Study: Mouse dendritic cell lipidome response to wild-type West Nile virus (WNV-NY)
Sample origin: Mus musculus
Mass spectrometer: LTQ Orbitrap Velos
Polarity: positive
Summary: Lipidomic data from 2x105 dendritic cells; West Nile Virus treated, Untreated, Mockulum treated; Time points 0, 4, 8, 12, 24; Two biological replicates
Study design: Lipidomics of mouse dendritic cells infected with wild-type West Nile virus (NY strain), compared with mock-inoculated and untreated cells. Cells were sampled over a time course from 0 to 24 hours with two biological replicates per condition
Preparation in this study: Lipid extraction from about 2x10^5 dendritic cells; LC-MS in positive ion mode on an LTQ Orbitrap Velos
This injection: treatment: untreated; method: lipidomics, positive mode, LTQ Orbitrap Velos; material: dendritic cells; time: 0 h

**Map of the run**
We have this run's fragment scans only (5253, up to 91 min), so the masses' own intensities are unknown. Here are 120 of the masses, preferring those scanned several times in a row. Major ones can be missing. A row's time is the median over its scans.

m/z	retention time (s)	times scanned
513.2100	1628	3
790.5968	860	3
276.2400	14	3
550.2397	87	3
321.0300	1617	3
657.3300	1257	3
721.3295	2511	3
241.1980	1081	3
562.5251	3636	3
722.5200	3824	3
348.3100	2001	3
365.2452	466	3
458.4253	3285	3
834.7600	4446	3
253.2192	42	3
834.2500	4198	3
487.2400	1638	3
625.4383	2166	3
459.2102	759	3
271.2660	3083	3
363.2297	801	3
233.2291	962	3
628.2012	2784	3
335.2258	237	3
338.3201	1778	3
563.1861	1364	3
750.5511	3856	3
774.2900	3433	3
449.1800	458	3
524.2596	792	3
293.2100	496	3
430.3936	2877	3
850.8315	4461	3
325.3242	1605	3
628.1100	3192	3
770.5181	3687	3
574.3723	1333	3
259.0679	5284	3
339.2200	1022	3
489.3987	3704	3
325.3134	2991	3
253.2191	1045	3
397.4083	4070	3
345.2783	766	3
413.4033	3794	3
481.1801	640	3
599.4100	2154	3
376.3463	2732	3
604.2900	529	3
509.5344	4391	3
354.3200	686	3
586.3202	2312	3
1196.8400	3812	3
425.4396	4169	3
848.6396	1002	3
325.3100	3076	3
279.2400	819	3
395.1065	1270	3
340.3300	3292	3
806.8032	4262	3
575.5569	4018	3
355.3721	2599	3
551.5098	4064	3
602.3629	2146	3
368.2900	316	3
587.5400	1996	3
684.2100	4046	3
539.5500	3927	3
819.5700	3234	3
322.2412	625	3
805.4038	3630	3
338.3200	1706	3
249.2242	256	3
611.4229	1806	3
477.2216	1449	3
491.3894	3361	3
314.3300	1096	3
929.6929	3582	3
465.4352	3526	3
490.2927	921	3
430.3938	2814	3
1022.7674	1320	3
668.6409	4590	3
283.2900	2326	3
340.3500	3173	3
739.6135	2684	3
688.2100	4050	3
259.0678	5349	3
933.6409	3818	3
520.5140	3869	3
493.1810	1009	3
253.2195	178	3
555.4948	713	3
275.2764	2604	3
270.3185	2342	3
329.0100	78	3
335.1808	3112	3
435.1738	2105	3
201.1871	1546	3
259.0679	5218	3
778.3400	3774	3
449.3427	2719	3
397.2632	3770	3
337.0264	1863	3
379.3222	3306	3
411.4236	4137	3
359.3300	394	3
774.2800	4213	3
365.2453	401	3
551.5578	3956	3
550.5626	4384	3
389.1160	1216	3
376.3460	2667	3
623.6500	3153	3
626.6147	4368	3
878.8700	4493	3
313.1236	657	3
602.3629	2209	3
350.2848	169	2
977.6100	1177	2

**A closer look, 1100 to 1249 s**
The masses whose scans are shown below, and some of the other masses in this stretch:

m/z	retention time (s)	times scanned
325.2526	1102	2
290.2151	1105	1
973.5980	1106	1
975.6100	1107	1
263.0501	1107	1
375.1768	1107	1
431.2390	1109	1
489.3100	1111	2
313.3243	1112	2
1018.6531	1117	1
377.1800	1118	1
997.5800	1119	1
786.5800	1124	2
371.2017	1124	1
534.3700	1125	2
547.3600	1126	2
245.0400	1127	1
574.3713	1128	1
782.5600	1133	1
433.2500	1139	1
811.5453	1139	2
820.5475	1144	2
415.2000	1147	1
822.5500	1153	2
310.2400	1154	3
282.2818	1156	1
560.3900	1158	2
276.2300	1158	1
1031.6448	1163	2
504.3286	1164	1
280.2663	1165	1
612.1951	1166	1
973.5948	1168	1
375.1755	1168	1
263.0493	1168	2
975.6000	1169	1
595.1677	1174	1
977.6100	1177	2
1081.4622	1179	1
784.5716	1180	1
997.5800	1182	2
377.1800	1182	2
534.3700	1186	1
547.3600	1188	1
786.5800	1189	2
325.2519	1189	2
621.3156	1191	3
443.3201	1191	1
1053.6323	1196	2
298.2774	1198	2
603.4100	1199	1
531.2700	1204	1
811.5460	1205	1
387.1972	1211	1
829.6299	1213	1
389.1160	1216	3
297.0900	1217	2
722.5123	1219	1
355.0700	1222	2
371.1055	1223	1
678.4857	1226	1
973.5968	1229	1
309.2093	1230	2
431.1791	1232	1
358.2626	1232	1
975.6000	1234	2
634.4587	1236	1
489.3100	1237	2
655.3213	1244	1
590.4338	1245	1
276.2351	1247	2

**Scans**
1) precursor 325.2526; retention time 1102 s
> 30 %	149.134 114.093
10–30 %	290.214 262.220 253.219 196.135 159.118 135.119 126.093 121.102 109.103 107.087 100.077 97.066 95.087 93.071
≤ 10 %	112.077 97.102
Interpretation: Tentative composition C18H33N2O3+. A better scan would help confirm this. Estimated probability 0.81.
Peak formulas, by exact mass:
- 290.214 C18H28NO2+ loss of H2O + NH3
- 262.220 C17H28NO+ loss of CH5NO2
- 253.219 C16H29O2+ loss of C2H4N2O
- 196.135 C11H18NO2+
- 159.118 C12H15+
- 149.134 C11H17+
- 135.119 C10H15+
- 126.093 C7H12NO+
- 121.102 C9H13+
- 114.093 C6H12NO+
- 112.077 C6H10NO+
- 109.103 C8H13+
- 107.087 C8H11+
- 100.077 C5H10NO+
- 97.102 C7H13+
- 97.066 C6H9O+
- 95.087 C7H11+
- 93.071 C7H9+

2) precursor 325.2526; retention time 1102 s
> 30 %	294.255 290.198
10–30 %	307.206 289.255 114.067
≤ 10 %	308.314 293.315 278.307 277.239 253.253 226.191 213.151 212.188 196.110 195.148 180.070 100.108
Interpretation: Tentative composition C18H33N2O3+. A better scan would help confirm this.

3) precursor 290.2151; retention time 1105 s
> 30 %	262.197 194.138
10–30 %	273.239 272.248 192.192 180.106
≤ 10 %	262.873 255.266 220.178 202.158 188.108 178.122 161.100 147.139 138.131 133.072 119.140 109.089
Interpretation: Tentative composition C18H28NO2+. Much of the strong signal is not assigned to this ion.

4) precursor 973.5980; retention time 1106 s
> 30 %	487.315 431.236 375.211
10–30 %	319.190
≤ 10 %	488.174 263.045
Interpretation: C58H87O8P2+; most likely C29H43O4P as [2M+H]+. No structure assigned. Another ion of the same compound would help confirm this. Estimated probability 0.78.
Peak formulas, by exact mass:
- 263.045 C6H17O7P2+

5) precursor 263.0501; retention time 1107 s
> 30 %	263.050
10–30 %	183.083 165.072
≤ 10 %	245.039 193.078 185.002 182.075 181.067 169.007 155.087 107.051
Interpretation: C13H12O4P+; most likely C13H11O4P as [M+H]+. No structure assigned. Estimated probability 0.80.
Peak formulas, by exact mass:
- 263.050 precursor
- 245.039 C13H10O3P+ loss of H2O
- 183.083 C13H11O+ loss of HPO3
- 181.067 C13H9O+ loss of H3O3P
- 169.007 C7H6O3P+ loss of C6H6O
- 165.072 C13H9+ loss of H3PO4
- 155.087 C12H11+
- 107.051 C7H7O+
Possible structures for C13H11O4P [M+H]+ (probability):
- 9H-fluoren-1-yl dihydrogen phosphate, O=P(O)(O)Oc1cccc2c1Cc1ccccc1-2, p=0.11
- 11-hydroxy-5H-benzo[d][1,3,2]benzodioxaphosphocine 11-oxide, O=P1(O)Oc2ccccc2Cc2ccccc2O1, p=0.08
- O=P1(O)Oc2ccccc2C(c2ccccc2)O1 (in silico), p=0.04
- not listed, p=0.77

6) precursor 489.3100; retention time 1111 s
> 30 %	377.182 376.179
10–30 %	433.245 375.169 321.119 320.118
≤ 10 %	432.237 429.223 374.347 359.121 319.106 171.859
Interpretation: Losses from the precursor: C4H8 to 433.245. Ranked ion formulas (unconfirmed): C25H45O9+, score 0.32.

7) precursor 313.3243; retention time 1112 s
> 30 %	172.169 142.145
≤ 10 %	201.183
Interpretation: Ion formula C19H41N2O+; adduct and structure open. A better scan would help confirm this.

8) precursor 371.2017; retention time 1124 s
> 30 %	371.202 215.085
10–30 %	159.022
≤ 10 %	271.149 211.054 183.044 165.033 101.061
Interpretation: Likely metal adduct ion. Estimated probability 0.51.

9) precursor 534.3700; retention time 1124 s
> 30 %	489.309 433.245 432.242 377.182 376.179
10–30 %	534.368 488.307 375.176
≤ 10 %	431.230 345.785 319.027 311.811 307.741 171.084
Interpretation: Ranked ion formulas (unconfirmed): C27H52NO9+, score 0.13.

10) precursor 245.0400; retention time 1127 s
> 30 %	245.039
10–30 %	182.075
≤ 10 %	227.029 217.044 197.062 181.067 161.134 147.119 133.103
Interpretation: Tentative composition C14H10ClO2+. Estimated probability 0.66.
Peak formulas, by exact mass:
- 245.039 precursor
- 227.029 C14H8ClO+ loss of H2O
- 217.044 C13H10ClO+ loss of CO
- 197.062 C13H9O2+ loss of CHCl
- 181.067 C13H9O+ loss of CHClO

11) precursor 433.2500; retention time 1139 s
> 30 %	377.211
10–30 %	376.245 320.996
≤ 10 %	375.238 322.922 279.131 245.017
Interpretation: Tentatively CCn1c(C(=O)N(C2CC2)C2CC2)cc2c3c(ncn3C)c(Nc3cc(C)n(C)n3)nc21 (C23H28N8O, [M+H]+). Estimated probability 0.52.
Peak formulas, by exact mass:
- 377.211 C21H25N6O+ loss of C2H4N2

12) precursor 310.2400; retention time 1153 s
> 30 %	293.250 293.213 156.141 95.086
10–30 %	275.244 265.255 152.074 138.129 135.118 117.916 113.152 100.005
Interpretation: Tentative composition C18H32NO3+. Estimated probability 0.65.
Peak formulas, by exact mass:
- 293.213 C18H29O3+ loss of NH3
- 156.141 C9H18NO+
- 152.074 C8H10NO2+
- 138.129 C9H16N+
- 135.118 C10H15+
- 100.005 C3H2NO3+
- 95.086 C7H11+

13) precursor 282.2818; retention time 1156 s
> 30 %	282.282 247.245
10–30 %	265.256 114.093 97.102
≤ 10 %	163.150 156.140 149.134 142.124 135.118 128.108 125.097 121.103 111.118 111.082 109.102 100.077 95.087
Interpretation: A weak lead: FA 18:1 amide, C18H35NO, [M+H]+. Estimated probability 0.53.
Peak formulas, by exact mass:
- 282.282 precursor
- 265.256 C18H33O+ loss of NH3
- 247.245 C18H31+ loss of H2O + NH3
- 156.140 C9H18NO+
- 149.134 C11H17+
- 142.124 C8H16NO+
- 135.118 C10H15+
- 128.108 C7H14NO+
- 125.097 C8H13O+
- 121.103 C9H13+
- 114.093 C6H12NO+
- 111.118 C8H15+
- 111.082 C7H11O+
- 109.102 C8H13+
- 100.077 C5H10NO+
- 97.102 C7H13+
- 95.087 C7H11+

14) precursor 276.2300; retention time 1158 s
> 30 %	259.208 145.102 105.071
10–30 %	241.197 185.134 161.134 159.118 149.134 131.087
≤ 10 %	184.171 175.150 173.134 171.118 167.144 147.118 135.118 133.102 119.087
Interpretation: No confident match or formula.

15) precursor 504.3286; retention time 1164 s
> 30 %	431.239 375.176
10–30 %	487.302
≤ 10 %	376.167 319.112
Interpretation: Tentative composition C29H47NO4P+. Estimated probability 0.59.
Peak formulas, by exact mass:
- 487.302 C29H44O4P+ loss of NH3
- 431.239 C25H36O4P+ loss of C4H11N
- 375.176 C21H28O4P+
- 319.112 C17H20O4P+
Possible structures for C29H43O4P [M+NH4]+ (probability):
- CC(C)(C)c1cc2c(c(C(C)(C)C)c1)OP(=O)(O)Oc1c(cc(C(C)(C)C)cc1C(C)(C)C)C2, p=0.47
- not listed, p=0.53

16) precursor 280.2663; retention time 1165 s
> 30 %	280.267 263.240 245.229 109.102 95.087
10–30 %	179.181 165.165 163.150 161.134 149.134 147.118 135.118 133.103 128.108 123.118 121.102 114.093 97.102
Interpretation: C18H34NO+; most likely C18H33NO as [M+H]+. No structure assigned. Estimated probability 0.87.
Peak formulas, by exact mass:
- 280.267 precursor
- 263.240 C18H31O+ loss of NH3
- 245.229 C18H29+ loss of H2O + NH3
- 179.181 C13H23+
- 165.165 C12H21+
- 163.150 C12H19+
- 149.134 C11H17+
- 147.118 C11H15+
- 135.118 C10H15+
- 133.103 C10H13+
- 128.108 C7H14NO+
- 123.118 C9H15+
- 121.102 C9H13+
- 114.093 C6H12NO+
- 109.102 C8H13+
- 97.102 C7H13+
- 95.087 C7H11+

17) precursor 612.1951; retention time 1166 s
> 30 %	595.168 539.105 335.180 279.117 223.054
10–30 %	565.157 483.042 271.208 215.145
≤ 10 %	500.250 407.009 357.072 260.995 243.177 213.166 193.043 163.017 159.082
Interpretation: Losses from the precursor: NH3 to 595.168. Ranked ion formulas (unconfirmed): C22H34N3O17+, score 0.41.

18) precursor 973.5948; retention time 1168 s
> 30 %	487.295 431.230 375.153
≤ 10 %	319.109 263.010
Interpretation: C58H87O8P2+; most likely C29H43O4P as [2M+H]+. No structure assigned. Another ion of the same compound would help confirm this. Estimated probability 0.83.
Peak formulas, by exact mass:
- 319.109 C10H25O7P2+
- 263.010 C5H13O8P2+

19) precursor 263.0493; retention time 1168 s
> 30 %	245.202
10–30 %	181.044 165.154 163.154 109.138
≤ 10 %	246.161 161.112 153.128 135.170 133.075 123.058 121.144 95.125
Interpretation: Tentative composition C13H12O4P+. A better scan would help confirm this. Much of the strong signal is not assigned to this ion.

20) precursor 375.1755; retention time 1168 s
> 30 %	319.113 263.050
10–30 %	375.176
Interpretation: Tentative composition C21H28O4P+. Estimated probability 0.58.
Peak formulas, by exact mass:
- 375.176 precursor
- 319.113 C17H20O4P+ loss of C4H8
- 263.050 C13H12O4P+

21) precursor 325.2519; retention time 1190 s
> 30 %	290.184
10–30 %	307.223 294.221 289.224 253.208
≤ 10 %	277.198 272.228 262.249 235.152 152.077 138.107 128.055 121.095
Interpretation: Ion formula C18H33N2O3+; adduct and structure open. A better scan would help confirm this. Much of the strong signal is not assigned to this ion.

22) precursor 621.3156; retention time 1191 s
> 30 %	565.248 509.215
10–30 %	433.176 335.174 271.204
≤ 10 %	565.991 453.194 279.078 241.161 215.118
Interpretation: Ion formula C33H51O7P2+; adduct and structure open. A better scan would help confirm this.

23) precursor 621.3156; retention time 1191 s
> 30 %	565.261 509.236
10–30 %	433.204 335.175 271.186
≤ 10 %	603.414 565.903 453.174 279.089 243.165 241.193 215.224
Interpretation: Ion formula C33H51O7P2+; adduct and structure open. A better scan would help confirm this.

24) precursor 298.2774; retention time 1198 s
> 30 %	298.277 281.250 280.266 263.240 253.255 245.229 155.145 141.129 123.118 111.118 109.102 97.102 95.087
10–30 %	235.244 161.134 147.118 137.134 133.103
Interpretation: Tentative composition C18H36NO2+. Estimated probability 0.79.
Peak formulas, by exact mass:
- 298.277 precursor
- 281.250 C18H33O2+ loss of NH3
- 280.266 C18H34NO+ loss of H2O
- 263.240 C18H31O+ loss of H2O + NH3
- 253.255 C17H33O+ loss of CH3NO
- 245.229 C18H29+ loss of 2 H2O + NH3
- 235.244 C17H31+ loss of CH5NO2
- 161.134 C12H17+
- 155.145 C10H19O+
- 147.118 C11H15+
- 141.129 C9H17O+
- 137.134 C10H17+
- 133.103 C10H13+
- 123.118 C9H15+
- 111.118 C8H15+
- 109.102 C8H13+
- 97.102 C7H13+
- 95.087 C7H11+

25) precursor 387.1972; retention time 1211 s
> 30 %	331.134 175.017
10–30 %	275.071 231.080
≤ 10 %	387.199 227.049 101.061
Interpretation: Losses from the precursor: C4H8 to 331.134. Ranked ion formulas (unconfirmed): C19H32O6P+, score 0.14.

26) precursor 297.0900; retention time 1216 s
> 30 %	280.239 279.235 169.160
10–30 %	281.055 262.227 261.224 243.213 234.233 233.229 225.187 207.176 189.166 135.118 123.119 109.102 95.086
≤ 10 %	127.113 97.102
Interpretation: By mass alone: 123.119 C9H15+, 109.102 C8H13+, 97.102 C7H13+, 95.086 C7H11+.

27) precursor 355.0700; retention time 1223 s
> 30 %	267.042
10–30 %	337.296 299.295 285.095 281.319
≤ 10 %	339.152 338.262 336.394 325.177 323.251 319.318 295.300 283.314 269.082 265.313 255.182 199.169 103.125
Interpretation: Likely siloxane background ion. A better scan would help confirm this. Estimated probability 0.87.

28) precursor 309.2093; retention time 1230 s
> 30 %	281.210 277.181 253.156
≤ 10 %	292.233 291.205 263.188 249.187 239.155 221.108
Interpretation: Ion formula C18H29O4+; adduct and structure open. A better scan would help confirm this.

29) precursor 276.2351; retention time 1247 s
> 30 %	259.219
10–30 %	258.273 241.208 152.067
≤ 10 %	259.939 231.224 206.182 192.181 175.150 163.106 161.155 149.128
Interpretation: Ion formula C18H30NO+; adduct and structure open. A better scan would help confirm this. Much of the strong signal is not assigned to this ion.

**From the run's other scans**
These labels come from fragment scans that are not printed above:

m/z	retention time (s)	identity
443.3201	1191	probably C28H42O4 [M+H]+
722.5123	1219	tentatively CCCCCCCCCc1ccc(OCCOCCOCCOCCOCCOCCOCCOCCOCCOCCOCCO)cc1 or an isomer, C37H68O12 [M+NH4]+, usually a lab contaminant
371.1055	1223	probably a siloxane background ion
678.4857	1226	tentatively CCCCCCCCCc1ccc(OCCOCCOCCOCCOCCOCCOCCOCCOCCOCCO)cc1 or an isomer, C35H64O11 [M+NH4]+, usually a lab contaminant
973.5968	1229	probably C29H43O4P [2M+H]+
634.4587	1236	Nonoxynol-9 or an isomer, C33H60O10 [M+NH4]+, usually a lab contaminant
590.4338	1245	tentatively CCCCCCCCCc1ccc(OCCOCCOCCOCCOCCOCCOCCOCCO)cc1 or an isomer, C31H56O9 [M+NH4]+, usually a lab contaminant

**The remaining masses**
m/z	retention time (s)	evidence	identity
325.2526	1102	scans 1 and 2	tentatively C18H33N2O3+
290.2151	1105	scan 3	tentatively C18H28NO2+ (the spectrum may be mixed)
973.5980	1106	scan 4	probably C29H43O4P [2M+H]+
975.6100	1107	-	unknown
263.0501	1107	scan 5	probably C13H11O4P [M+H]+
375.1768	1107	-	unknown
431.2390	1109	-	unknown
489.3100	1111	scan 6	unknown
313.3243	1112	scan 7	probably C19H41N2O+
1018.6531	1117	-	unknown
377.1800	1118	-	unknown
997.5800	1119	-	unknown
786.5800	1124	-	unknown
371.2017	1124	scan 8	probably a metal adduct ion
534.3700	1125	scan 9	unknown
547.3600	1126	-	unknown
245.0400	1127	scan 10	tentatively C14H10ClO2+
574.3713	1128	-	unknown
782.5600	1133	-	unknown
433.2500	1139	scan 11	tentatively CCn1c(C(=O)N(C2CC2)C2CC2)cc2c3c(ncn3C)c(Nc3cc(C)n(C)n3)nc21, C23H28N8O [M+H]+
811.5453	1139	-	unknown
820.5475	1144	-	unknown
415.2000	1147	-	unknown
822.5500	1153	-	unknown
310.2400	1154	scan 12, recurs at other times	tentatively C18H32NO3+ (perhaps background, or a peak's tail)
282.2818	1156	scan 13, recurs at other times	tentatively FA 18:1 amide, C18H35NO [M+H]+, usually a lab contaminant (perhaps background, or a peak's tail)
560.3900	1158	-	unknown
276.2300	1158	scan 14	unknown
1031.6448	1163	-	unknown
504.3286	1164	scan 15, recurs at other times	tentatively C29H47NO4P+ (perhaps background, or a peak's tail)
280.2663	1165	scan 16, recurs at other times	probably C18H33NO [M+H]+ (perhaps background, or a peak's tail)
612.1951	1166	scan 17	unknown
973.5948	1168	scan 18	probably C29H43O4P [2M+H]+
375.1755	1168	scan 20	tentatively C21H28O4P+
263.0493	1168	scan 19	tentatively C13H12O4P+ (the spectrum may be mixed)
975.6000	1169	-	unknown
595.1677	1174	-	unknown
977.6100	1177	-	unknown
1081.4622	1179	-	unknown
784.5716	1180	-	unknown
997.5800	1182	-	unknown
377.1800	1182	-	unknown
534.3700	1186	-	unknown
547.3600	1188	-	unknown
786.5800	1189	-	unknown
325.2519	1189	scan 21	probably C18H33N2O3+ (the spectrum may be mixed)
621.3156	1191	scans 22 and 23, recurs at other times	probably C33H51O7P2+ (perhaps background, or a peak's tail)
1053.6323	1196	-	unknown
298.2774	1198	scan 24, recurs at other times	tentatively C18H36NO2+ (perhaps background, or a peak's tail)
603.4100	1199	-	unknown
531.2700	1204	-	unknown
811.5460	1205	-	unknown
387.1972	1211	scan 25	unknown
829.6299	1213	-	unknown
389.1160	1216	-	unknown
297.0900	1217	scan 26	unknown
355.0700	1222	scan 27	probably a siloxane background ion
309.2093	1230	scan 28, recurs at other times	probably C18H29O4+ (perhaps background, or a peak's tail)
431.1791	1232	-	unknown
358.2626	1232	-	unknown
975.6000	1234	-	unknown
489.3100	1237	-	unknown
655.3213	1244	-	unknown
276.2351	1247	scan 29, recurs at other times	probably C18H30NO+ (the spectrum may be mixed) (perhaps background, or a peak's tail)